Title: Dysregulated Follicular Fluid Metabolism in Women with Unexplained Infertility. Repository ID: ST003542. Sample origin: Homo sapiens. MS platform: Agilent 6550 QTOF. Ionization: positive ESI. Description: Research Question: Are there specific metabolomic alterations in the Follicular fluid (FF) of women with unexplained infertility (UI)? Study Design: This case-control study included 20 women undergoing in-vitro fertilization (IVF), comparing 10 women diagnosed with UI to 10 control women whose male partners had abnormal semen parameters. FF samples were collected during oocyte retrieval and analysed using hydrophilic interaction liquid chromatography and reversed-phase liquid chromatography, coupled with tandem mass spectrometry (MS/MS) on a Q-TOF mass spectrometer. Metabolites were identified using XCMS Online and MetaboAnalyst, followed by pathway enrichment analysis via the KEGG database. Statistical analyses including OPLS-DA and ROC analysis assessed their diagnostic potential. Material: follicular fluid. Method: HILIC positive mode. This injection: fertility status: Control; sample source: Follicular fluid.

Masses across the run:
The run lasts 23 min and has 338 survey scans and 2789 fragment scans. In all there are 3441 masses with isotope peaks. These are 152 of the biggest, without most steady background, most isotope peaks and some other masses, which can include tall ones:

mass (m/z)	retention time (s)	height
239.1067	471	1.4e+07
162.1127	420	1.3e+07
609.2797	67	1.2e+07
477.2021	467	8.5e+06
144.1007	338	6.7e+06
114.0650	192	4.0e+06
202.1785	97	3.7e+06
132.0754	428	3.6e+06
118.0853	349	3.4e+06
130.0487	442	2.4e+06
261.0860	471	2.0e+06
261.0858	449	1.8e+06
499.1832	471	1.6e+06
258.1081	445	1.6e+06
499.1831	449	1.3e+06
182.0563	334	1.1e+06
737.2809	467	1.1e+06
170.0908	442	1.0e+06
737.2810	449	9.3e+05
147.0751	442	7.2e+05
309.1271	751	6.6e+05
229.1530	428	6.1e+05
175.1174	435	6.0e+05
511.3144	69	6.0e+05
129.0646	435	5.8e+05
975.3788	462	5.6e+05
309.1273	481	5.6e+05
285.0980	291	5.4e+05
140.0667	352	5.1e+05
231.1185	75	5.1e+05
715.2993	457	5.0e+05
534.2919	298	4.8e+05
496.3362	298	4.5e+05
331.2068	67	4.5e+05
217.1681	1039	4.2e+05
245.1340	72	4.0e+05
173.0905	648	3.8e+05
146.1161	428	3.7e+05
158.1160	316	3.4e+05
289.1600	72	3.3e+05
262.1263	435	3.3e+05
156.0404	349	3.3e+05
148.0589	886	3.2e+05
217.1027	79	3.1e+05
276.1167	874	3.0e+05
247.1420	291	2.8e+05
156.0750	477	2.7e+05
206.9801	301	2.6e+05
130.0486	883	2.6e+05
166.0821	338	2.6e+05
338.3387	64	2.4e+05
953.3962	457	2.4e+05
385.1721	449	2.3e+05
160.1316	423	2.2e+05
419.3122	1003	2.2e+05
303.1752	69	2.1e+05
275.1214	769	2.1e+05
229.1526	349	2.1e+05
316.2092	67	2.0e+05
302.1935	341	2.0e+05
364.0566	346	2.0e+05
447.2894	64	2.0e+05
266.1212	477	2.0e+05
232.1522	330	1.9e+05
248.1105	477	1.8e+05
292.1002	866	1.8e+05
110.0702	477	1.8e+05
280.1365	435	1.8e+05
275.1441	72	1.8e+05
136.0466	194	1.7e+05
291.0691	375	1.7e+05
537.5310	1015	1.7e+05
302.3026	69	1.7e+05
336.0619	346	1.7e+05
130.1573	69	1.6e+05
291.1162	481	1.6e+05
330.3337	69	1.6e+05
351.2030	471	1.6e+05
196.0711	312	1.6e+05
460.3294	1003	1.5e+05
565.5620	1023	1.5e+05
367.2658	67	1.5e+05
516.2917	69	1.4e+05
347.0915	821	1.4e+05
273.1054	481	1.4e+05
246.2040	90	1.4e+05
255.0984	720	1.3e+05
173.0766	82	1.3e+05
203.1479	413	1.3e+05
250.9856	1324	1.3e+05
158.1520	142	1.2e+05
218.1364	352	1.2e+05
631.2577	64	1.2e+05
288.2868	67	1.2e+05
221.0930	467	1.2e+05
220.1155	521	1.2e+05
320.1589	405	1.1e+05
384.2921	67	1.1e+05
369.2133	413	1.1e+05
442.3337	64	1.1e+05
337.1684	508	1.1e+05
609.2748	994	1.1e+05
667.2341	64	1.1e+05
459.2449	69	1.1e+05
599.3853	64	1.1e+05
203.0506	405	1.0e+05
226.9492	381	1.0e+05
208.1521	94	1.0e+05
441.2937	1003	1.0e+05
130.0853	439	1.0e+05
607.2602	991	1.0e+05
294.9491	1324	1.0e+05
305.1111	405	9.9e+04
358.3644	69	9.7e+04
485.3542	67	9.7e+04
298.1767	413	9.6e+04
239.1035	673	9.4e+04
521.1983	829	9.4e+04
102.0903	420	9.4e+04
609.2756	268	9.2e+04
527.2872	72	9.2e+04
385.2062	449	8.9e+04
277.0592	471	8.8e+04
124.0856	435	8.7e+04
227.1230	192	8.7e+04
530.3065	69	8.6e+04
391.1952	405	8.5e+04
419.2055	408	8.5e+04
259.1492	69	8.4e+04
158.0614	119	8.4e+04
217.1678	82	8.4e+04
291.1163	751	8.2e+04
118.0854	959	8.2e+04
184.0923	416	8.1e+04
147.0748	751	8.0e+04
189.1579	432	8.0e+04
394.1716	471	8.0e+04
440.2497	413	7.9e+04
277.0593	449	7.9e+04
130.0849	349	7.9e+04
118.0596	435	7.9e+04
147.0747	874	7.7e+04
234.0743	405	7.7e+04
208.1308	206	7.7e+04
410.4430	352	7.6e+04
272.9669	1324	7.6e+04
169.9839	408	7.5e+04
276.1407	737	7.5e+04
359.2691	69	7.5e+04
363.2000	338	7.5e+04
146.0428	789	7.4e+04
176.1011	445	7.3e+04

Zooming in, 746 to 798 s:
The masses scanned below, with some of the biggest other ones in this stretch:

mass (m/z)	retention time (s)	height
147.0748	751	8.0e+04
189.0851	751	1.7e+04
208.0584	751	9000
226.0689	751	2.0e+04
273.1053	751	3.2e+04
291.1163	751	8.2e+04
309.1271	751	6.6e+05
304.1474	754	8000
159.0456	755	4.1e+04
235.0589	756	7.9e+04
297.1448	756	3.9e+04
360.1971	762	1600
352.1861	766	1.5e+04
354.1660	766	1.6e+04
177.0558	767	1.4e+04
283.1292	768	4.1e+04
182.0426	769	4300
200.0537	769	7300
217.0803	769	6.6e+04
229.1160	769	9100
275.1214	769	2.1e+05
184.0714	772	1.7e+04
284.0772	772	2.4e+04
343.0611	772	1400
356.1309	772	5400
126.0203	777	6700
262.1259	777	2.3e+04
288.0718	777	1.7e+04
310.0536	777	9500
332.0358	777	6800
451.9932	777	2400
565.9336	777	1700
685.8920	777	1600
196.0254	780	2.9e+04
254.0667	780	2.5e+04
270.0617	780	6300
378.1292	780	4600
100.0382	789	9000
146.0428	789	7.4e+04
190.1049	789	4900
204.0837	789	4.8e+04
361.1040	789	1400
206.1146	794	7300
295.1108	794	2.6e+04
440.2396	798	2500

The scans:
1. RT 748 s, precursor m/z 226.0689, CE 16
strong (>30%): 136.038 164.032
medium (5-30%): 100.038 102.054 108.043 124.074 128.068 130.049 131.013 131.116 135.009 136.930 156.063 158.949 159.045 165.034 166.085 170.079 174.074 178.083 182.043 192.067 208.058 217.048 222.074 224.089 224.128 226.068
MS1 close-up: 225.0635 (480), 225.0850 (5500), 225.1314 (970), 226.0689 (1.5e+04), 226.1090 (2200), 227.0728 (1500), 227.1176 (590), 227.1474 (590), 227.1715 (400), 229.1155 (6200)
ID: Assigned product ions: 164.032 C8H6NO3+, 136.038 C7H6NO2+. Ion formula C10H12NO5+; adduct and structure open. Estimated probability 0.93.

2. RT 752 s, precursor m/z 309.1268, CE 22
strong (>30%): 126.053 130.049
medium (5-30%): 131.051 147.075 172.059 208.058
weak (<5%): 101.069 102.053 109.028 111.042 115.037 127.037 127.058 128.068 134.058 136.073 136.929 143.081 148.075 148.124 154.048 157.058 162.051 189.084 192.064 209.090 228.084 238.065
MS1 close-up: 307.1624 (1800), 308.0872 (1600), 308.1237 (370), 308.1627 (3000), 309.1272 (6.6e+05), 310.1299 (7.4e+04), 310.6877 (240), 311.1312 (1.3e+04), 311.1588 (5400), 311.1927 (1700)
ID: Fragment formulas: 172.059 C7H10NO4+, 147.075 C5H11N2O3+, 130.049 C5H8NO3+, 126.053 C6H8NO2+. Likely formula C11H20N2O8 ([M+H]+, ion C11H21N2O8+). Estimated probability 0.97. Class: Carboxylic acids and derivatives.
Chance of each structure for C11H20N2O8 [M+H]+: NC(=O)CCC(NC1OC(CO)C(O)C(O)C1O)C(=O)O, p=18% | NC(=O)CCC(NC(C=O)C(O)C(O)C(O)CO)C(=O)O (in silico), p=3% | something else, p=79%

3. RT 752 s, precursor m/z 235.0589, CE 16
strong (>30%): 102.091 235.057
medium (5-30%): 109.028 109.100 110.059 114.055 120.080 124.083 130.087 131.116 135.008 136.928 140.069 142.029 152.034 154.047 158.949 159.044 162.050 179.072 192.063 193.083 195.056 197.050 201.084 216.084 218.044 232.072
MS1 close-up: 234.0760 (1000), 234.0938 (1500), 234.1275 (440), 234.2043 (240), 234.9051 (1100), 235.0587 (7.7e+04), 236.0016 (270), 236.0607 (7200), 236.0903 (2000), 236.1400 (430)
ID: Small ions: 109.028 C6H5O2+.

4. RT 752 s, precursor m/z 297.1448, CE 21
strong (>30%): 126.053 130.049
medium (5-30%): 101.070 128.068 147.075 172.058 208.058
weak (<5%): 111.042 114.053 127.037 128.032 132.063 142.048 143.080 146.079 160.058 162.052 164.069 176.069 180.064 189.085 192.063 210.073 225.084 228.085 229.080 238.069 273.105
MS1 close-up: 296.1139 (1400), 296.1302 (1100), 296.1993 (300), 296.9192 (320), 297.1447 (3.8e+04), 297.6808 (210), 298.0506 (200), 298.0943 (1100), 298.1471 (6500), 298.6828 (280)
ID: Small ions: 147.075 C5H11N2O3+, 130.049 C5H8NO3+, 101.070 C4H9N2O+. Candidate ion formulas, none certain: C11H25N2O5S+, score 0.20.

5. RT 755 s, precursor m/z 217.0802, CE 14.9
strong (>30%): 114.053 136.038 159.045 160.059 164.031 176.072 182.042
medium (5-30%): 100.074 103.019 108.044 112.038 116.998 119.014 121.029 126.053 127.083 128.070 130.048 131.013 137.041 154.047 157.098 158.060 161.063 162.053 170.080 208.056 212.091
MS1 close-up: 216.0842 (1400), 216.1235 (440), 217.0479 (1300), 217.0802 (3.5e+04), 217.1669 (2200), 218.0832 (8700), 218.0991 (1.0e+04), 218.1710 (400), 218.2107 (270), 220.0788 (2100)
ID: Small ions: 130.048 C5H8NO3+, 128.070 C6H10NO2+, 114.053 C5H8NO2+, 112.038 C5H6NO2+, 108.044 C6H6NO+.

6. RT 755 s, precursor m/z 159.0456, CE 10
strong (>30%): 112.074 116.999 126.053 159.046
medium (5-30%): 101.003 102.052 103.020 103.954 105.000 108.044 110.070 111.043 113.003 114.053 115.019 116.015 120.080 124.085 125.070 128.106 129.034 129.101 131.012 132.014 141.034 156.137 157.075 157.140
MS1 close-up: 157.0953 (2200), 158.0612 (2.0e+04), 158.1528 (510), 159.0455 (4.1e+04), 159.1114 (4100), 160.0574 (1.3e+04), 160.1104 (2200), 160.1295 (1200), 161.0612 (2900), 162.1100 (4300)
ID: Precursor loses H2O to 141.034, C3H6 to 116.999, C2H6O to 113.003, CH4S to 111.043. Small ions: 110.070 C5H8N3+. Often a marker: 110.070 (histidine immonium); isomers are possible.

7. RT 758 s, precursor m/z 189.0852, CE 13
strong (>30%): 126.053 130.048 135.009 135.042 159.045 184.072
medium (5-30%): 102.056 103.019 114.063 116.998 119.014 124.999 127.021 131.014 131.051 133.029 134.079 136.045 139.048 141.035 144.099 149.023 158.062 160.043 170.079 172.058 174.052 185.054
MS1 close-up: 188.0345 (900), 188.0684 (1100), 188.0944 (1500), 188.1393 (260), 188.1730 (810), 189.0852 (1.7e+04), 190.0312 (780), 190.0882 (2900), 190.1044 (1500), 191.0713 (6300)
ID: Precursor loses NH3 to 172.058. Small ions: 134.079 C5H12NO3+, 130.048 C5H8NO3+.

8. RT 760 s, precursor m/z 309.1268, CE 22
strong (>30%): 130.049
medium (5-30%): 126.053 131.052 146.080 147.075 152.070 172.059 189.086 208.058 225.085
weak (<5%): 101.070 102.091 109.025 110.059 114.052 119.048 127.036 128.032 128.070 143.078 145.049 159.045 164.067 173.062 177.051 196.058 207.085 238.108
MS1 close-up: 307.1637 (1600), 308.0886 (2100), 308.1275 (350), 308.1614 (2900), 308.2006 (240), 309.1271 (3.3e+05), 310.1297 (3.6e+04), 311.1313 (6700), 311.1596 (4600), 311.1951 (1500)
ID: Likely formula C11H20N2O8 ([M+H]+, ion C11H21N2O8+). Estimated probability 0.96. Class: Carboxylic acids and derivatives.
Chance of each structure for C11H20N2O8 [M+H]+: NC(=O)CCC(NC1OC(CO)C(O)C(O)C1O)C(=O)O, p=17% | NC(=O)CCC(NC(C=O)C(O)C(O)C(O)CO)C(=O)O (in silico), p=3% | something else, p=80%

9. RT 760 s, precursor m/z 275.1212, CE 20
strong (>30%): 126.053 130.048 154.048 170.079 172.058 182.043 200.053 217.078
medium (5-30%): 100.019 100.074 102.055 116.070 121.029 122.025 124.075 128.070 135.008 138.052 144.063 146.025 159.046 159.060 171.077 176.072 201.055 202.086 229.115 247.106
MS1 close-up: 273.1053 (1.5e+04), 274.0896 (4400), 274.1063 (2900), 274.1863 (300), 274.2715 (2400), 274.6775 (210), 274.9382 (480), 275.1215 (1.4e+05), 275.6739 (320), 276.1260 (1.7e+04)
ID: Precursor loses CH2O2 to 229.115. Tentative composition C11H19N2O6+. Estimated probability 0.59.

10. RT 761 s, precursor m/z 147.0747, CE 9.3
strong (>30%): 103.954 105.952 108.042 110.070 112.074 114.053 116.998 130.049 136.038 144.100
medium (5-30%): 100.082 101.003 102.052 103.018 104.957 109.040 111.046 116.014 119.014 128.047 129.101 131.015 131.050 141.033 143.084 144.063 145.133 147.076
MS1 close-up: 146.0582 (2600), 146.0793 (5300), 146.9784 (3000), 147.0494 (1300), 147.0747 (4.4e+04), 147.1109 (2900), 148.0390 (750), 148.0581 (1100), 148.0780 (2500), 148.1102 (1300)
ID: Appears at about the same time as scan 2, which has this ion among its fragments, so it may be a piece broken off in the ion source. From this scan alone: Precursor loses NH3 to 130.049, CH3NO to 102.052. Tentative composition C5H11N2O3+. Another ion of the same compound would help confirm this. Some main peaks are unassigned, so the spectrum may be mixed.

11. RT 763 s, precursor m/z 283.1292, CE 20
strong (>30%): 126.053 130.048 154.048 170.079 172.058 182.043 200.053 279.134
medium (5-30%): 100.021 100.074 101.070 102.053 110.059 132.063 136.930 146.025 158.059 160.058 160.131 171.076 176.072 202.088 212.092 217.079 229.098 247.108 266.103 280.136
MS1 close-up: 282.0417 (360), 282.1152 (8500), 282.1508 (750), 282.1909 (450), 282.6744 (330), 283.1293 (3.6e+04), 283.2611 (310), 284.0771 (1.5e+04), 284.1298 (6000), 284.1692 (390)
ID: Precursor loses NH3 to 266.103, 2 H2O to 247.108, 3 H2O to 229.098. Likely formula C10H22N2O5S ([M+H]+, ion C10H23N2O5S+). This scan alone may not settle the call. Estimated probability 0.72.

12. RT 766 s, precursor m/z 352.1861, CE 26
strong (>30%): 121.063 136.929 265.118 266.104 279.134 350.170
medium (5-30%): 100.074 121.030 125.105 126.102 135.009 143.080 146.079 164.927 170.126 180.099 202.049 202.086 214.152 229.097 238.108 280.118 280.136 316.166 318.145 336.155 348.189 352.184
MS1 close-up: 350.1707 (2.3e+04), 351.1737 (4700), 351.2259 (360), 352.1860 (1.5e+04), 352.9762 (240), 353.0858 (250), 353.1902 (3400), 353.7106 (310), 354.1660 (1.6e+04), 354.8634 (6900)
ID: Precursor loses 2 H2O to 316.166. Small ions: 143.080 C6H11N2O2+.

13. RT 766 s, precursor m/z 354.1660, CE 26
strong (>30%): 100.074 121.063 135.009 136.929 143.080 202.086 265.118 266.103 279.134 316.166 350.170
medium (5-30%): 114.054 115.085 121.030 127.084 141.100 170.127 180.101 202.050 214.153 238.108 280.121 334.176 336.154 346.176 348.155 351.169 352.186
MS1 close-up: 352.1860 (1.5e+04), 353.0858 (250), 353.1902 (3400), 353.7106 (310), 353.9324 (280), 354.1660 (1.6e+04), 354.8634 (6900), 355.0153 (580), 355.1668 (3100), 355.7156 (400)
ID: Precursor loses H2O to 336.154, C2H5NO2 to 279.134. Small ions: 170.127 C8H16N3O+, 143.080 C6H11N2O2+, 115.085 C5H11N2O+, 114.054 C5H8NO2+.

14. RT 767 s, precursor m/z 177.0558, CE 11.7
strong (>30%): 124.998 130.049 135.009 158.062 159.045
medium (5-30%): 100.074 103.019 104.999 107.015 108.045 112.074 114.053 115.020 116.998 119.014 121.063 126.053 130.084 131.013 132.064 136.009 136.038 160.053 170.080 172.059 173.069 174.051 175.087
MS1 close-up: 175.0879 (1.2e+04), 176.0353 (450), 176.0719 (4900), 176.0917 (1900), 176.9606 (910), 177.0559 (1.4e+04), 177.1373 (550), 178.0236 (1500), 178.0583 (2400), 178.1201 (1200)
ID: Likely aluminium adduct ion: AlC5H12NO4+. This scan alone may not settle the call. Estimated probability 0.71.

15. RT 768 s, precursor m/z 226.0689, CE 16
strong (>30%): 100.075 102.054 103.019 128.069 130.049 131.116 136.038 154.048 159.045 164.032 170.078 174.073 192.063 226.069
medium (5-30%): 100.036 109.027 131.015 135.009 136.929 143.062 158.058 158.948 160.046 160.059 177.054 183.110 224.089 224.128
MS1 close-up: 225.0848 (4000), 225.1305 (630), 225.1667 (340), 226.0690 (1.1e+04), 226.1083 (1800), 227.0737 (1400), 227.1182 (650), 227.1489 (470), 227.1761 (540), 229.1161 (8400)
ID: Small ions: 130.049 C5H8NO3+, 102.054 C4H8NO2+.

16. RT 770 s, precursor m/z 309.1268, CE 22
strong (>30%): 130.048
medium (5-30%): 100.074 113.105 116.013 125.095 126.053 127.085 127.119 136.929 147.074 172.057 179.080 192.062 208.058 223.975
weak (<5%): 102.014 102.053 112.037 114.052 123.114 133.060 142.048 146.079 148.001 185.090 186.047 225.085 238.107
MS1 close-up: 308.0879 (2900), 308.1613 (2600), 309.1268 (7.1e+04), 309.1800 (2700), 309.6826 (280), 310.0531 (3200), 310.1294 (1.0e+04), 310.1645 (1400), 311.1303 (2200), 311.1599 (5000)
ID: Assigned product ions: 208.058 C10H10NO4+, 179.080 C9H11N2O2+, 130.048 C5H8NO3+, 126.053 C6H8NO2+, 125.095 C8H13O+, 100.074 C5H10NO+. Likely formula C11H20N2O8 ([M+H]+, ion C11H21N2O8+). Estimated probability 0.95. Class: Carboxylic acids and derivatives.
Chance of each structure for C11H20N2O8 [M+H]+: NC(=O)CCC(NC1OC(CO)C(O)C(O)C1O)C(=O)O, p=17% | NC(=O)CCC(NC(C=O)C(O)C(O)C(O)CO)C(=O)O (in silico), p=3% | something else, p=80%

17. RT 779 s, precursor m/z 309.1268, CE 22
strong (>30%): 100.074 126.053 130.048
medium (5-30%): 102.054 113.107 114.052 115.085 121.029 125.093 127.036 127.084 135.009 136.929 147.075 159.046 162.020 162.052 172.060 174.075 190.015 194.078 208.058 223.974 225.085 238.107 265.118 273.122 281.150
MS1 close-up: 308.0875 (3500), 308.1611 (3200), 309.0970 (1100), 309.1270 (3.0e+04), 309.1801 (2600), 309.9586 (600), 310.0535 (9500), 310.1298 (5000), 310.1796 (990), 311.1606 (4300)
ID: Precursor loses C6H10O5 to 147.075. Likely formula C11H20N2O8 ([M+H]+, ion C11H21N2O8+). Estimated probability 0.92. Class: Carboxylic acids and derivatives. This scan alone may not settle the call.
Chance of each structure for C11H20N2O8 [M+H]+: NC(=O)CCC(NC1OC(CO)C(O)C(O)C1O)C(=O)O, p=16% | NC(=O)CCC(NC(C=O)C(O)C(O)C(O)CO)C(=O)O (in silico), p=3% | something else, p=81%

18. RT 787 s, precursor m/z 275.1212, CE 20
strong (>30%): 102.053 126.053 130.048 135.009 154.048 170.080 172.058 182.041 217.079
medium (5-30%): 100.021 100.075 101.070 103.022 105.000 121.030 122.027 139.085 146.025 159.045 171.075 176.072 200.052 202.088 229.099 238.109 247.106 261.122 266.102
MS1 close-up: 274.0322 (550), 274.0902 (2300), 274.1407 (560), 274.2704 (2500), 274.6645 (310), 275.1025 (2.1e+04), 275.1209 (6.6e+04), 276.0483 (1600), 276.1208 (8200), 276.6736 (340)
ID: Small ions: 171.075 C7H11N2O3+, 130.048 C5H8NO3+, 101.070 C4H9N2O+.

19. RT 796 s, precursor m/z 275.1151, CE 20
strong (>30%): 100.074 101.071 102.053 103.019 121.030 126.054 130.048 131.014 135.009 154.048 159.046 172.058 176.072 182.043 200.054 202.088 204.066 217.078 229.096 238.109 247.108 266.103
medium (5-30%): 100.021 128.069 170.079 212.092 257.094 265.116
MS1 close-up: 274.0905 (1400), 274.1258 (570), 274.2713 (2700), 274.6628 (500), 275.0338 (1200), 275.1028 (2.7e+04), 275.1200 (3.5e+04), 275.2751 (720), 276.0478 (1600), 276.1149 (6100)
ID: Small ions: 130.048 C5H8NO3+. Candidate ion formulas, none certain: C10H19N4O3S+, score 0.17.

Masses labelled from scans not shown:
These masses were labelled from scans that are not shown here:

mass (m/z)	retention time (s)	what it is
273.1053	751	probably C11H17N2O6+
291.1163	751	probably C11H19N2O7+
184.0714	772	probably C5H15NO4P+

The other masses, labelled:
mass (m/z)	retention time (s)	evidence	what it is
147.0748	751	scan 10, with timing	C5H11N2O3+, probably an in-source fragment of the molecule that gives 309.1271 (C11H20N2O8)
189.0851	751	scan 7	not assigned
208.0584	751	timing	probably an in-source fragment of the molecule that gives 226.0689 (C10H12NO5+)
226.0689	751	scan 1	C10H12NO5+
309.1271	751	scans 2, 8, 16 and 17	probably C11H20N2O8 [M+H]+
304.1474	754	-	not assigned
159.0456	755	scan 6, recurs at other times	not assigned (perhaps background, or a peak's tail)
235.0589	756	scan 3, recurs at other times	not assigned (perhaps background, or a peak's tail)
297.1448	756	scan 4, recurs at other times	not assigned (perhaps background, or a peak's tail)
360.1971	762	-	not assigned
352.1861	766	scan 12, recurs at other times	not assigned (perhaps background, or a peak's tail)
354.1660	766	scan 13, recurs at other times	not assigned (perhaps background, or a peak's tail)
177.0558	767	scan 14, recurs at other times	probably an aluminium adduct ion (perhaps background, or a peak's tail)
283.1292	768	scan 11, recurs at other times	probably C10H22N2O5S [M+H]+ (perhaps background, or a peak's tail)
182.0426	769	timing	probably an in-source fragment of the molecule that gives 275.1214 (tentatively C11H19N2O6+)
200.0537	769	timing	probably an in-source fragment of the molecule that gives 275.1214 (tentatively C11H19N2O6+)
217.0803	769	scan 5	not assigned
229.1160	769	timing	probably an in-source fragment of the molecule that gives 275.1214 (tentatively C11H19N2O6+)
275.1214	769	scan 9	tentatively C11H19N2O6+
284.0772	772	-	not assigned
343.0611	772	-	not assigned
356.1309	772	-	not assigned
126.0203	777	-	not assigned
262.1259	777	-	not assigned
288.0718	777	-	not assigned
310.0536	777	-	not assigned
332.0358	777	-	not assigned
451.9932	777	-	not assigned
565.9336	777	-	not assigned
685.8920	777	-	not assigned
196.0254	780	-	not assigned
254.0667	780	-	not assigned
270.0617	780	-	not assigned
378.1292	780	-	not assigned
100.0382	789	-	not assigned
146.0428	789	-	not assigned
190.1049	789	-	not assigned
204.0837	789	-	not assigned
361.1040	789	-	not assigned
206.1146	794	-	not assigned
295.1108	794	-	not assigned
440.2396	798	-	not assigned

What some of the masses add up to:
- At 751 s, 2 masses probably come from one molecule, C11H20N2O8: 309.1271 [M+H]+ and 147.0748 fragment.